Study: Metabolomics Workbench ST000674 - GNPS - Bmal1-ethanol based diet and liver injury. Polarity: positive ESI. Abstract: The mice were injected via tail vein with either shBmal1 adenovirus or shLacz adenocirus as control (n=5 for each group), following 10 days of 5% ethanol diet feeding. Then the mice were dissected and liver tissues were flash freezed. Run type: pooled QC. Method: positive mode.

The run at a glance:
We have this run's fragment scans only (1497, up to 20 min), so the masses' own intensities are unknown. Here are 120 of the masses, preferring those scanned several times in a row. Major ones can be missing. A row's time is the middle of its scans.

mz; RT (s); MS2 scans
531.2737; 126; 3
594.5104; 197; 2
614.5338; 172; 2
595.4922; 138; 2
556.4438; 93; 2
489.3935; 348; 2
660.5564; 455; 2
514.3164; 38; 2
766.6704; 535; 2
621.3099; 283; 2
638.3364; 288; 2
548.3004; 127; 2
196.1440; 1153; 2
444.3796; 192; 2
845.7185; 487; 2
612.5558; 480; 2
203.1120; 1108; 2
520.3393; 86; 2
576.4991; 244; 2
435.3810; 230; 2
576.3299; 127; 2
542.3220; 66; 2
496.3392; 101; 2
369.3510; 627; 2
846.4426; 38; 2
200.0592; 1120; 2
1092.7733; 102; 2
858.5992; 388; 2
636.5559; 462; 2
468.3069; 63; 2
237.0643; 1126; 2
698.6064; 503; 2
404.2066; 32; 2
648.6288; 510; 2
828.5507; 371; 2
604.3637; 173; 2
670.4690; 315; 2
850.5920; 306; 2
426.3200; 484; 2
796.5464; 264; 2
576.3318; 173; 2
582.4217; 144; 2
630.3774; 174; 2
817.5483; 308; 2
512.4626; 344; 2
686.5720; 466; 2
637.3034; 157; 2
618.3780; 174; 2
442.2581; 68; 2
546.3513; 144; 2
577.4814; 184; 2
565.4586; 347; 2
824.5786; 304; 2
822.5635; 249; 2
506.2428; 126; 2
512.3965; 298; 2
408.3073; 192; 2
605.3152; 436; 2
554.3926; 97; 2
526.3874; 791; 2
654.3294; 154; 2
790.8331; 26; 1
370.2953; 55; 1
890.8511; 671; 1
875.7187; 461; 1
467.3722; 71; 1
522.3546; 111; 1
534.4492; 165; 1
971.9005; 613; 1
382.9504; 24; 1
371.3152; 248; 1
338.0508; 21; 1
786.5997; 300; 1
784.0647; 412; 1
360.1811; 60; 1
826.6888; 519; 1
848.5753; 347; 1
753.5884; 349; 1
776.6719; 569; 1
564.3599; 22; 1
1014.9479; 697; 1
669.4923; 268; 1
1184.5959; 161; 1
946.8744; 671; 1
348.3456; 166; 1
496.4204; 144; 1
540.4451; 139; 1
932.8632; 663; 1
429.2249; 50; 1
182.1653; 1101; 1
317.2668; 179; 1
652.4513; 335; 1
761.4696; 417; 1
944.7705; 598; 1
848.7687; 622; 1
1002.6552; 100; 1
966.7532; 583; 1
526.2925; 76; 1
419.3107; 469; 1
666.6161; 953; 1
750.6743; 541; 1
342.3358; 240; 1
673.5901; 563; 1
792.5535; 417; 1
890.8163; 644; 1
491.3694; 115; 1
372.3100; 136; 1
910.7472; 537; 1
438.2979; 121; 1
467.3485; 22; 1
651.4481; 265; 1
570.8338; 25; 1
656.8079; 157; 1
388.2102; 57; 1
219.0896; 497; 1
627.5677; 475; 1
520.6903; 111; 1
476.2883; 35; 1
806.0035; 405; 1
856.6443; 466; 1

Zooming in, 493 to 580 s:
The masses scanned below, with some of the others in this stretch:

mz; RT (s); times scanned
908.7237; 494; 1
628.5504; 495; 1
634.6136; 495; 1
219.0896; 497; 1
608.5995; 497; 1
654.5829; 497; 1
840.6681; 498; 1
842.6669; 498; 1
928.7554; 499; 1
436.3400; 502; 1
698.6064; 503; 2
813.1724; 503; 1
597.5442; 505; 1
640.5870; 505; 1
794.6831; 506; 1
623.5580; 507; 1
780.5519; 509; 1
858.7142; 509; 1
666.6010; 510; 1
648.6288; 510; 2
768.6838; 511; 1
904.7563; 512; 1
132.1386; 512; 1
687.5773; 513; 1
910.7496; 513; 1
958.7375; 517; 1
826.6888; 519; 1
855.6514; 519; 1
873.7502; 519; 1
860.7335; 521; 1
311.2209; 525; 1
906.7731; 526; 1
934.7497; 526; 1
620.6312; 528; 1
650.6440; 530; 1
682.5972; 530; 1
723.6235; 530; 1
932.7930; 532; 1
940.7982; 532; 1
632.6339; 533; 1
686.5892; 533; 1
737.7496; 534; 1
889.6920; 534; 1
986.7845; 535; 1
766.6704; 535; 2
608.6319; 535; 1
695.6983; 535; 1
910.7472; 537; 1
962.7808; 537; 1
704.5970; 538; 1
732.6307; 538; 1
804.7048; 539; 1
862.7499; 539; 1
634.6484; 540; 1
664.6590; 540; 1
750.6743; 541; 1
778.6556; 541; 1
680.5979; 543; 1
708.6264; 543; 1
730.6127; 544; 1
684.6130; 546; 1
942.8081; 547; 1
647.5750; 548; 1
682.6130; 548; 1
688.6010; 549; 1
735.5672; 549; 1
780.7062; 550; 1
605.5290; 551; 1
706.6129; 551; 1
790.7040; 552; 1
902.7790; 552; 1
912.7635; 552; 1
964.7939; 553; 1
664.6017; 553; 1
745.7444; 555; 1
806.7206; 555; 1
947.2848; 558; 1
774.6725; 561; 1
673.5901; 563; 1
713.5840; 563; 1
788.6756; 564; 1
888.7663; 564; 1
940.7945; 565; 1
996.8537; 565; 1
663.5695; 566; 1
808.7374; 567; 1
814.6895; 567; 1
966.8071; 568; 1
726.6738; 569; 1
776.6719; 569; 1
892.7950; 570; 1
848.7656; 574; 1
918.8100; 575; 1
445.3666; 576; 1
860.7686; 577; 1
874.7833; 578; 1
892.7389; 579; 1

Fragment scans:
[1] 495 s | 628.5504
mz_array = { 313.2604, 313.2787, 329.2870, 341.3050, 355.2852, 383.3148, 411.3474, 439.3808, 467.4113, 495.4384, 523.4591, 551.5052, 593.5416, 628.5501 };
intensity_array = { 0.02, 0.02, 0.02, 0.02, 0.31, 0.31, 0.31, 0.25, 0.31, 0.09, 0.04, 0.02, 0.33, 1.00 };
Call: [M+NH4]+ of TG 34:0, C37H70O6 (rule-based lipid annotation).
Peak assignments: 341.3050 C21H41O3+; 355.2852 C21H39O4+; 383.3148 C23H43O4+; 411.3474 C25H47O4+; 467.4113 C29H55O4+; 551.5052 C35H67O4+ loss of C2H7NO2; 628.5501 precursor

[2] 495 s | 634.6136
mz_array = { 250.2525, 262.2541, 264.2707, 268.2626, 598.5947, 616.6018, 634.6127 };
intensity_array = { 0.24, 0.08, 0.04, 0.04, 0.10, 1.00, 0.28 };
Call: Ion C41H80NO3+, likely [M+H]+ of C41H79NO3; structure open. Estimated probability 0.98.
Peak assignments: 250.2525 C17H32N+; 262.2541 C18H32N+; 598.5947 C41H76NO+ loss of 2 H2O; 616.6018 C41H78NO2+ loss of H2O; 634.6127 precursor

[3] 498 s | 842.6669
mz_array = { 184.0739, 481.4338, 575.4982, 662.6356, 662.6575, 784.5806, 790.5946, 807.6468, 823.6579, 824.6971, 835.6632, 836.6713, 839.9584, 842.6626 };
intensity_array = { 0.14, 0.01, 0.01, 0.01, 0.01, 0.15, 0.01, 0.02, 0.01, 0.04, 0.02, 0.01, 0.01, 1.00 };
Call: phosphatidylcholine; PC 40:2; C48H92NO8P; [M+H]+.
Peak assignments: 184.0739 C5H15NO4P+; 807.6468 C48H90NO6P+•; 842.6626 precursor

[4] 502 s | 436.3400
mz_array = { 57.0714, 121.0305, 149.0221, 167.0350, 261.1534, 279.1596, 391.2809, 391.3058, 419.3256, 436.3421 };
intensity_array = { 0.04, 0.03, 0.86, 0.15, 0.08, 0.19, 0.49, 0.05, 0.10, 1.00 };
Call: Ion formula C26H46NO4+; adduct and structure open. A better scan would help confirm this.

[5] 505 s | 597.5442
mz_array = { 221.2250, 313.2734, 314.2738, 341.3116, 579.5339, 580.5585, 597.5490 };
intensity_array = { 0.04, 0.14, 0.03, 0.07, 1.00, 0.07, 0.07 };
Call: Ion C37H73O5+, likely [M+H]+ of C37H72O5; structure open. Estimated probability 0.99. Likely class: Glycerolipids.
Peak assignments: 313.2734 C19H37O3+; 579.5339 C37H71O4+ loss of H2O; 597.5490 precursor

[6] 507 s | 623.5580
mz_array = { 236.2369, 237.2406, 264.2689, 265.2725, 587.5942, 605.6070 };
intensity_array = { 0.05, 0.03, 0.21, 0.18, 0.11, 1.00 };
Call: Ion formula C39H75O5+; adduct and structure open. Much of the strong signal is not assigned to this ion.

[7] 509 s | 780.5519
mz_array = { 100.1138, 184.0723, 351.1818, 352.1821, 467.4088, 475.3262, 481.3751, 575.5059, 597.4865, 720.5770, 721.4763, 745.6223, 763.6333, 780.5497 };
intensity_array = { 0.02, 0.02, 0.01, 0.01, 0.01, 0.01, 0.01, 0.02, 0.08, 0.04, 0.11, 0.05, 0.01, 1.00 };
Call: Best ion formula, uncertain: C42H80NNaO8P+. This spectrum alone may not be enough to confirm it. Estimated probability 0.53.
Peak assignments: 721.4763 C39H71NaO8P+ loss of C3H9N; 780.5497 precursor

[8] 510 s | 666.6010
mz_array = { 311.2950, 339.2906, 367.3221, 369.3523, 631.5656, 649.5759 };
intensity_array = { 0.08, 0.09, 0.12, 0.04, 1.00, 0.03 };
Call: Ion C41H80NO5+, likely [M+NH4]+ of C41H76O5; structure open. Estimated probability 0.99. Likely class: Glycerolipids.
Peak assignments: 311.2950 C20H39O2+; 339.2906 C21H39O3+; 367.3221 C23H43O3+; 631.5656 C41H75O4+ loss of H2O + NH3

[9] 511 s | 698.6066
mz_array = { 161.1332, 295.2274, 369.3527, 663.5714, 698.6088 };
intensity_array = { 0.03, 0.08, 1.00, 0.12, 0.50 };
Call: Ion C45H80NO4+, likely [M+NH4]+ of C45H76O4; structure open. Estimated probability 0.99. Likely class: Steroids and steroid derivatives.
Peak assignments: 295.2274 C18H31O3+; 369.3527 C27H45+; 663.5714 C45H75O3+ loss of H2O + NH3; 698.6088 precursor

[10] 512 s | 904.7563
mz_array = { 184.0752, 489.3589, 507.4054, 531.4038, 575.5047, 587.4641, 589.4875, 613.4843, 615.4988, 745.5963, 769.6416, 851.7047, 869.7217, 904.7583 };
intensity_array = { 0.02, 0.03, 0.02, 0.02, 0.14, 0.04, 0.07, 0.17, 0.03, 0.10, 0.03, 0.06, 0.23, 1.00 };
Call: Ion C55H102NO8+, likely [M+NH4]+ of C55H98O8; structure open. Estimated probability 0.97. Likely class: Glycerolipids.
Peak assignments: 184.0752 C12H10NO+; 489.3589 C30H49O5+; 507.4054 C31H55O5+; 531.4038 C33H55O5+; 575.5047 C37H67O4+; 615.4988 C39H67O5+; 745.5963 C46H81O7+; 869.7217 C55H97O7+ loss of H2O + NH3; 904.7583 precursor

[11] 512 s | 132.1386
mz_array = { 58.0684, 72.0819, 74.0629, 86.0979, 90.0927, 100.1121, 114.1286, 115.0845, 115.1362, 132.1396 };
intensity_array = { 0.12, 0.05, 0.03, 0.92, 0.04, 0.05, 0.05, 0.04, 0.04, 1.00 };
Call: Best ion formula, uncertain: C7H18NO+. A better scan would help confirm this.

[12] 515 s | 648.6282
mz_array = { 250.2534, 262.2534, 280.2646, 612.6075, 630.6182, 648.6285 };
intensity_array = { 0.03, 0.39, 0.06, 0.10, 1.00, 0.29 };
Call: Ion C42H82NO3+, likely [M+H]+ of C42H81NO3; structure open. Estimated probability 0.99. Likely class: Sphingolipids.
Peak assignments: 262.2534 C18H32N+; 280.2646 C18H34NO+; 612.6075 C42H78NO+ loss of 2 H2O; 630.6182 C42H80NO2+ loss of H2O; 648.6285 precursor

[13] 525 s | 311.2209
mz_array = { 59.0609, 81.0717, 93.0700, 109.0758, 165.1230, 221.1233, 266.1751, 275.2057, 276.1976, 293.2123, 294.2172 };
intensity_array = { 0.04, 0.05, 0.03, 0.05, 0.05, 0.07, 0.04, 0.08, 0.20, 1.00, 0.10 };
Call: Ion C18H31O4+, likely [M+H]+ of C18H30O4; structure open. Estimated probability 0.91.
Peak assignments: 293.2123 C18H29O3+ loss of H2O

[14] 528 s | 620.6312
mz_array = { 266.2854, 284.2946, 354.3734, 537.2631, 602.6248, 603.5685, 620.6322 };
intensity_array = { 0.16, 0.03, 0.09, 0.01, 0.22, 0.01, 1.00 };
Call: Ion formula C41H82NO2+; adduct and structure open. Estimated probability 1.00. Likely class: Sphingolipids.
Chance of each structure for C41H81NO2 [M+H]+: CCCCCCCCCCCCCC=CC(O)C(C)NC(=O)CCCCCCCCCCCCCCCCCCCCCC (in silico) (0.21); other (0.79)
Peak assignments: 266.2854 C18H36N+; 284.2946 C18H38NO+; 354.3734 C23H48NO+; 602.6248 C41H80NO+ loss of H2O; 620.6322 precursor

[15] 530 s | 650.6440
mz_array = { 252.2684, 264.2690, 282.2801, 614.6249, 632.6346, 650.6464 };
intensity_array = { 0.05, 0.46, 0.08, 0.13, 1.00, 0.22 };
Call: The fragments point to ceramide: Cer 18:1;O2/24:0, C42H83NO3, [M+H]+. Double-bond positions are not determined.
Peak assignments: 252.2684 C17H34N+; 264.2690 C18H34N+; 282.2801 C18H36NO+; 614.6249 C42H80NO+ loss of 2 H2O; 632.6346 C42H82NO2+ loss of H2O; 650.6464 precursor

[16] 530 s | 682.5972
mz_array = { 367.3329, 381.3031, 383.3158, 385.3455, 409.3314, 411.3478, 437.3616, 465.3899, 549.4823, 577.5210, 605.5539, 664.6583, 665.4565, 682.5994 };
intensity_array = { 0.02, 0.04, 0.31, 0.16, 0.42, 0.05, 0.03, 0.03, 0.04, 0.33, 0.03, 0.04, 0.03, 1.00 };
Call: Best ion formula, uncertain: C41H80NO6+.
Peak assignments: 383.3158 C23H43O4+; 409.3314 C25H45O4+; 411.3478 C25H47O4+; 437.3616 C27H49O4+; 577.5210 C37H69O4+; 682.5994 precursor

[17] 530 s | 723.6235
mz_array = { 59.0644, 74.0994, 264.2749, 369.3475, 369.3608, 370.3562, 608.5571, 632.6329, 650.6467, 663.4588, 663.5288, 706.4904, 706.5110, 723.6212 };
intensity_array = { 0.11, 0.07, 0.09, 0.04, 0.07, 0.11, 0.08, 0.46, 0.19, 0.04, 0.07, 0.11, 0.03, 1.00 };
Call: Ion formula C43H83N2O6+; adduct and structure open. Another ion of the same compound would help confirm this.

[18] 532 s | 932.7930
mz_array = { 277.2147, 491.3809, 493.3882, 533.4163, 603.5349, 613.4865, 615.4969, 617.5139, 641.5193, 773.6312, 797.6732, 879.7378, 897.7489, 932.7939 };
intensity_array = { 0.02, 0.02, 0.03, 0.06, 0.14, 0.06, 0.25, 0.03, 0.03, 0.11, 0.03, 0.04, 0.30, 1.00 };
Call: Ion formula C57H106NO8+; adduct and structure open. Estimated probability 1.00. Likely class: Glycerolipids.
Peak assignments: 493.3882 C30H53O5+; 603.5349 C39H71O4+; 615.4969 C39H67O5+; 617.5139 C39H69O5+; 773.6312 C48H85O7+; 932.7939 precursor

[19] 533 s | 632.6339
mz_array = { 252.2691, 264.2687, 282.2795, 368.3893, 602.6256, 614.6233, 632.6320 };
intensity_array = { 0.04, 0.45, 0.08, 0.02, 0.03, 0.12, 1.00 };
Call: Appears at about the same time as scan 15, and together they fit one molecule, C42H83NO3, as [M+H]+ there and [M+H-H2O]+ here. So this ion is probably C42H82NO2+.
Peak assignments: 252.2691 C17H34N+; 264.2687 C18H34N+; 282.2795 C18H36NO+; 368.3893 C24H50NO+; 602.6256 C41H80NO+ loss of CH2O; 614.6233 C42H80NO+ loss of H2O; 632.6320 precursor

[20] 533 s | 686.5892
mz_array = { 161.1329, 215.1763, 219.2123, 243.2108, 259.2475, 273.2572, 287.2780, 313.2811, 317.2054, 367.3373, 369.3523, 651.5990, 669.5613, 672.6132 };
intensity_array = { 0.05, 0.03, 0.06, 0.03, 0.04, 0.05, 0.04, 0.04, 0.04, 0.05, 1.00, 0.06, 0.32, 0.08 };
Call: CE 20:6, C47H72O2, [M+NH4]+; cholesteryl ester by its class-specific fragments.
Peak assignments: 161.1329 C12H17+; 273.2572 C20H33+; 367.3373 C27H43+; 369.3523 C27H45+; 669.5613 C47H73O2+ loss of NH3

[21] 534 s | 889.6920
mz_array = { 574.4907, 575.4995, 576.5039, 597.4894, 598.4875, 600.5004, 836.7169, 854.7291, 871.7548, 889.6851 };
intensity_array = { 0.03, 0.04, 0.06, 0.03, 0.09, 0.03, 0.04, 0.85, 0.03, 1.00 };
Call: Best ion formula, uncertain: C55H94NaO7+. Another ion of the same compound would help confirm this.

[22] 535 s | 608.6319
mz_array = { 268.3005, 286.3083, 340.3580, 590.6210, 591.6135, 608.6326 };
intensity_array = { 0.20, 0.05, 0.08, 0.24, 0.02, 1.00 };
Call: Ion C40H82NO2+, likely [M+H]+ of C40H81NO2; structure open. Estimated probability 1.00. Likely class: Fatty Acyls.
Peak assignments: 268.3005 C18H38N+; 340.3580 C22H46NO+; 608.6326 precursor

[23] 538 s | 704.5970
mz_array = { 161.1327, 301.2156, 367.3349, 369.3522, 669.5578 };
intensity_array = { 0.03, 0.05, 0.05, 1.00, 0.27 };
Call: [M+NH4]+ of CE 20:5;O, C47H74O3. Estimated probability 0.94.
Peak assignments: 301.2156 C20H29O2+; 367.3349 C27H43+; 369.3522 C27H45+; 669.5578 C47H73O2+ loss of H2O + NH3

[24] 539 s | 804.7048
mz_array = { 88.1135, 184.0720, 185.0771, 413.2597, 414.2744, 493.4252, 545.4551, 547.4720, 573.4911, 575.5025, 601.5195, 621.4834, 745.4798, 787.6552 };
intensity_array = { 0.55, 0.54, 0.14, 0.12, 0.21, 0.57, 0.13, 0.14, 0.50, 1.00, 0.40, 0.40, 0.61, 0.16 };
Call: Formula only (level 4): ion C50H94NO6+; adduct uncertain.
Peak assignments: 493.4252 C31H57O4+; 545.4551 C35H61O4+; 547.4720 C35H63O4+; 575.5025 C37H67O4+; 601.5195 C39H69O4+

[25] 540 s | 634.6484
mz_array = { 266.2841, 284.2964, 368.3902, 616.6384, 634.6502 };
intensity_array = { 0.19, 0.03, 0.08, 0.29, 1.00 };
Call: Ion formula C42H84NO2+; adduct and structure open. Estimated probability 1.00.
Peak assignments: 266.2841 C18H36N+; 368.3902 C24H50NO+; 616.6384 C42H82NO+ loss of H2O; 634.6502 precursor

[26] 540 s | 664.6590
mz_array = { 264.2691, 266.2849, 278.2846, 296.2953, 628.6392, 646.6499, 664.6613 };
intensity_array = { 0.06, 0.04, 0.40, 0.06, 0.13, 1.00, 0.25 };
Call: Ion C43H86NO3+, likely [M+H]+ of C43H85NO3; structure open. Estimated probability 0.99. Likely class: Sphingolipids.
Peak assignments: 264.2691 C18H34N+; 278.2846 C19H36N+; 296.2953 C19H38NO+; 628.6392 C43H82NO+ loss of 2 H2O; 646.6499 C43H84NO2+ loss of H2O; 664.6613 precursor

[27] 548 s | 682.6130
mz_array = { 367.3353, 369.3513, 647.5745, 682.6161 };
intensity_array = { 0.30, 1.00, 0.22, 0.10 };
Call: [M+NH4]+ of CE 18:2;O, C45H76O3. Estimated probability 0.96.
Peak assignments: 367.3353 C27H43+; 369.3513 C27H45+; 647.5745 C45H75O2+ loss of H2O + NH3; 682.6161 precursor

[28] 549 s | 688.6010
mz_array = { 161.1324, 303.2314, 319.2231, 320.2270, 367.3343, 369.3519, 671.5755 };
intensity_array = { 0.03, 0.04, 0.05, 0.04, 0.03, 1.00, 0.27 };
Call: cholesteryl ester; CE 20:5; C47H74O2; [M+NH4]+.
Peak assignments: 303.2314 C20H31O2+; 369.3519 C27H45+; 671.5755 C47H75O2+ loss of NH3

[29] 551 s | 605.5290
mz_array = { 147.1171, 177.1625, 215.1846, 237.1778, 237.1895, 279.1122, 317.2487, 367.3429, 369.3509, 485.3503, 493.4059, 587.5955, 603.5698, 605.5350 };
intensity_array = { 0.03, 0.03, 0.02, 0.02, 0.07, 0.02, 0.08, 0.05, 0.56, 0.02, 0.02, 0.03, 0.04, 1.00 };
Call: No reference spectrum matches. Formula candidates: C42H69O2+, score 0.30.

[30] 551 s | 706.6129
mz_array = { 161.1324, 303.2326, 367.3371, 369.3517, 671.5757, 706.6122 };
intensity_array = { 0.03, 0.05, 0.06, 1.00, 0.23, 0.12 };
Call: Ion formula C47H80NO3+; adduct and structure open. Estimated probability 1.00. Likely class: Steroids and steroid derivatives.
Peak assignments: 303.2326 C20H31O2+; 367.3371 C27H43+; 369.3517 C27H45+; 671.5757 C47H75O2+ loss of H2O + NH3; 706.6122 precursor

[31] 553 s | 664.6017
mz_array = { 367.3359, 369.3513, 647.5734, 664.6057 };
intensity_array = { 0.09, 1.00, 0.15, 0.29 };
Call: CE 18:3, C45H74O2, [M+NH4]+; cholesteryl ester by its class-specific fragments.
Peak assignments: 367.3359 C27H43+; 369.3513 C27H45+; 664.6057 precursor

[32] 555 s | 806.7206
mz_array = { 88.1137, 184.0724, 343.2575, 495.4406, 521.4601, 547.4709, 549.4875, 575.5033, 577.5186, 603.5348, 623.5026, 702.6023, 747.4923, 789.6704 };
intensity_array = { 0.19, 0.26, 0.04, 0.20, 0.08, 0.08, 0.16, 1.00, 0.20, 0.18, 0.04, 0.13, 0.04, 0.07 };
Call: Ion formula C50H96NO6+; adduct and structure open. Estimated probability 0.98. Likely class: Glycerolipids.
Peak assignments: 495.4406 C31H59O4+; 547.4709 C35H63O4+; 549.4875 C35H65O4+; 575.5033 C37H67O4+; 577.5186 C37H69O4+; 603.5348 C39H71O4+

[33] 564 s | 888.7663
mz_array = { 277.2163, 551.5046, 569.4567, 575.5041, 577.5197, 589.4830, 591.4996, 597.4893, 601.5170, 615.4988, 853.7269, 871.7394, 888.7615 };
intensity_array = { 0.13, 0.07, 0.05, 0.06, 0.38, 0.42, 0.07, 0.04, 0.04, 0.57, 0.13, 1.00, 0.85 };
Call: Ion C55H102NO7+, likely [M+NH4]+ of C55H98O7; structure open. Estimated probability 1.00. Likely class: Glycerolipids.
Peak assignments: 277.2163 C18H29O2+; 551.5046 C35H67O4+; 575.5041 C37H67O4+; 577.5197 C37H69O4+; 589.4830 C37H65O5+; 591.4996 C37H67O5+; 601.5170 C39H69O4+; 615.4988 C39H67O5+; 853.7269 C55H97O6+ loss of H2O + NH3; 871.7394 C55H99O7+ loss of NH3; 888.7615 precursor

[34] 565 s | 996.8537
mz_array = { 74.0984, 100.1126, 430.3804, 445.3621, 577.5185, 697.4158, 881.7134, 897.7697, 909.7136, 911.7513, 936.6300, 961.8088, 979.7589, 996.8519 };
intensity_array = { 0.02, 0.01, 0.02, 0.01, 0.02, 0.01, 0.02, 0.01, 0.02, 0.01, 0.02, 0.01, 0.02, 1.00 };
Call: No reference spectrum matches. No formula scored well. Low-mass fragments fit 100.1126 C6H14N+.

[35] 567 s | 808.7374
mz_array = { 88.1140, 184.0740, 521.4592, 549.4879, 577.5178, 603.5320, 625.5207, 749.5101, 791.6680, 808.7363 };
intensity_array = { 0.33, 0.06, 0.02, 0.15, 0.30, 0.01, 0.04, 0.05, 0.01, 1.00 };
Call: Ion formula C50H98NO6+; adduct and structure open. Estimated probability 0.96. Likely class: Glycerolipids.
Peak assignments: 521.4592 C33H61O4+; 549.4879 C35H65O4+; 577.5178 C37H69O4+; 808.7363 precursor

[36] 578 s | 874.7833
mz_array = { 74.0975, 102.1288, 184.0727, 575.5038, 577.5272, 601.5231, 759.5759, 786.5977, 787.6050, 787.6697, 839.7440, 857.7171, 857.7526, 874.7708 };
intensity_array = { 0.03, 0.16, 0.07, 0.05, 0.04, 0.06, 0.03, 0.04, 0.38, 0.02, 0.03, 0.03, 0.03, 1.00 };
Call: Best ion formula, uncertain: C55H104NO6+. A better scan would help confirm this.

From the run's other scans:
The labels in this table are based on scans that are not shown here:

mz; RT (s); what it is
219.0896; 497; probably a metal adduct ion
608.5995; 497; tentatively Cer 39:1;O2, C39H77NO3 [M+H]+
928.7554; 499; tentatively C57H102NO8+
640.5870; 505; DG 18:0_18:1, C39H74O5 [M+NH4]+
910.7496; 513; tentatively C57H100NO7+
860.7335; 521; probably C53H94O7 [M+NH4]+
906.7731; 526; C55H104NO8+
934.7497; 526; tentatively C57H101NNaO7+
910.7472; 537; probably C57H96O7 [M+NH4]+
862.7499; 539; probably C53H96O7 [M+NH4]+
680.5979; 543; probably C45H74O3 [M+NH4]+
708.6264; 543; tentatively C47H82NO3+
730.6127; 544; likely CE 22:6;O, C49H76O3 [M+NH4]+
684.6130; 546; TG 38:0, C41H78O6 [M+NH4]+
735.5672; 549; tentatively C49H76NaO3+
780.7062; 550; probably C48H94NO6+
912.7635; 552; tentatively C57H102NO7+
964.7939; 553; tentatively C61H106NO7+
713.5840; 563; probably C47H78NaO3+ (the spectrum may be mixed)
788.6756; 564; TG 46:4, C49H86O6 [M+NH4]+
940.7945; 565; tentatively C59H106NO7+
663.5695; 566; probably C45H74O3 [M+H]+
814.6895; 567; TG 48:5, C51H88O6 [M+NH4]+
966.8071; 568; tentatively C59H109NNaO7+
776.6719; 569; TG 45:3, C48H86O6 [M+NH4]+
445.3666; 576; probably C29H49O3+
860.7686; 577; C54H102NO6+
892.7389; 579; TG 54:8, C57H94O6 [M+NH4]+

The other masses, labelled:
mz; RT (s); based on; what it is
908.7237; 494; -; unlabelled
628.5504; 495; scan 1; TG 34:0, C37H70O6 [M+NH4]+
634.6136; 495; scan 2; probably C41H79NO3 [M+H]+
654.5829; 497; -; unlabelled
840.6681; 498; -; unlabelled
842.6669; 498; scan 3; PC 40:2, C48H92NO8P [M+H]+
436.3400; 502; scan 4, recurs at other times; probably C26H46NO4+ (perhaps background, or a peak's tail)
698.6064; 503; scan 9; probably C45H76O4 [M+NH4]+
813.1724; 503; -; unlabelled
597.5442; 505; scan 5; probably C37H72O5 [M+H]+
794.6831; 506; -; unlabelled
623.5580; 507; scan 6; probably C39H75O5+ (the spectrum may be mixed)
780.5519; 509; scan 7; tentatively C42H80NNaO8P+
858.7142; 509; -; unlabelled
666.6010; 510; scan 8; probably C41H76O5 [M+NH4]+
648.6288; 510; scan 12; probably C42H81NO3 [M+H]+
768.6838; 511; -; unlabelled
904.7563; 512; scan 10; probably C55H98O8 [M+NH4]+
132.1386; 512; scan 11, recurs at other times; tentatively C7H18NO+ (perhaps background, or a peak's tail)
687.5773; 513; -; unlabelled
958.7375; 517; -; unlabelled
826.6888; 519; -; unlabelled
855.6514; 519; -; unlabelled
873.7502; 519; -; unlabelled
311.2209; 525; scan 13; probably C18H30O4 [M+H]+
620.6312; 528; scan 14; C41H82NO2+
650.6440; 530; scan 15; Cer 18:1;O2/24:0, C42H83NO3 [M+H]+
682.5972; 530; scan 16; tentatively C41H80NO6+
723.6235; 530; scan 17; probably C43H83N2O6+
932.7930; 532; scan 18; C57H106NO8+
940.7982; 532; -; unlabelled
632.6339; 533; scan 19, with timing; probably [M+H-H2O]+ of the molecule that gives 650.6440 (Cer 18:1;O2/24:0)
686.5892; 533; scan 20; CE 20:6, C47H72O2 [M+NH4]+
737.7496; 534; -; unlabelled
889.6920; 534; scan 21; tentatively C55H94NaO7+
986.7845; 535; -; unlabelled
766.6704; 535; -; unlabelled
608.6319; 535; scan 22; probably C40H81NO2 [M+H]+
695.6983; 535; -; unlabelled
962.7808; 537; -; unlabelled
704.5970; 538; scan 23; CE 20:5;O, C47H74O3 [M+NH4]+
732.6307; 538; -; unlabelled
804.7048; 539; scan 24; C50H94NO6+
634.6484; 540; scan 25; C42H84NO2+
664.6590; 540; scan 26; probably C43H85NO3 [M+H]+
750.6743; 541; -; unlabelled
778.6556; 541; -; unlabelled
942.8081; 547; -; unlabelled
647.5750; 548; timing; probably [M+H-H2O]+ of the molecule that gives 682.6130 (CE 18:2;O)
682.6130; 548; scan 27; CE 18:2;O, C45H76O3 [M+NH4]+
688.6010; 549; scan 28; CE 20:5, C47H74O2 [M+NH4]+
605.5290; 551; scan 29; unlabelled
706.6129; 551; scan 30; C47H80NO3+
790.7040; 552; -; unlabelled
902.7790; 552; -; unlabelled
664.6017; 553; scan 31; CE 18:3, C45H74O2 [M+NH4]+
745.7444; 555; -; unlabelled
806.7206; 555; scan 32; C50H96NO6+
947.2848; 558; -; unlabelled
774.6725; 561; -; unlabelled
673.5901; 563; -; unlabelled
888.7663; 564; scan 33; probably C55H98O7 [M+NH4]+
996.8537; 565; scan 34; unlabelled
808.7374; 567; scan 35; C50H98NO6+
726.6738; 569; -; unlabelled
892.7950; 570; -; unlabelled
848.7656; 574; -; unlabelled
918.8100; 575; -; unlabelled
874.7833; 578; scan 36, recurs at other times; tentatively C55H104NO6+ (perhaps background, or a peak's tail)

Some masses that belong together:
- At 530 s, 2 masses probably come from one molecule, Cer 18:1;O2/24:0 (C42H83NO3): 650.6440 [M+H]+ and 632.6339 [M+H-H2O]+.
- At 548 s, 2 masses probably come from one molecule, CE 18:2;O (C45H76O3): 682.6130 [M+NH4]+ and 647.5750 [M+H-H2O]+.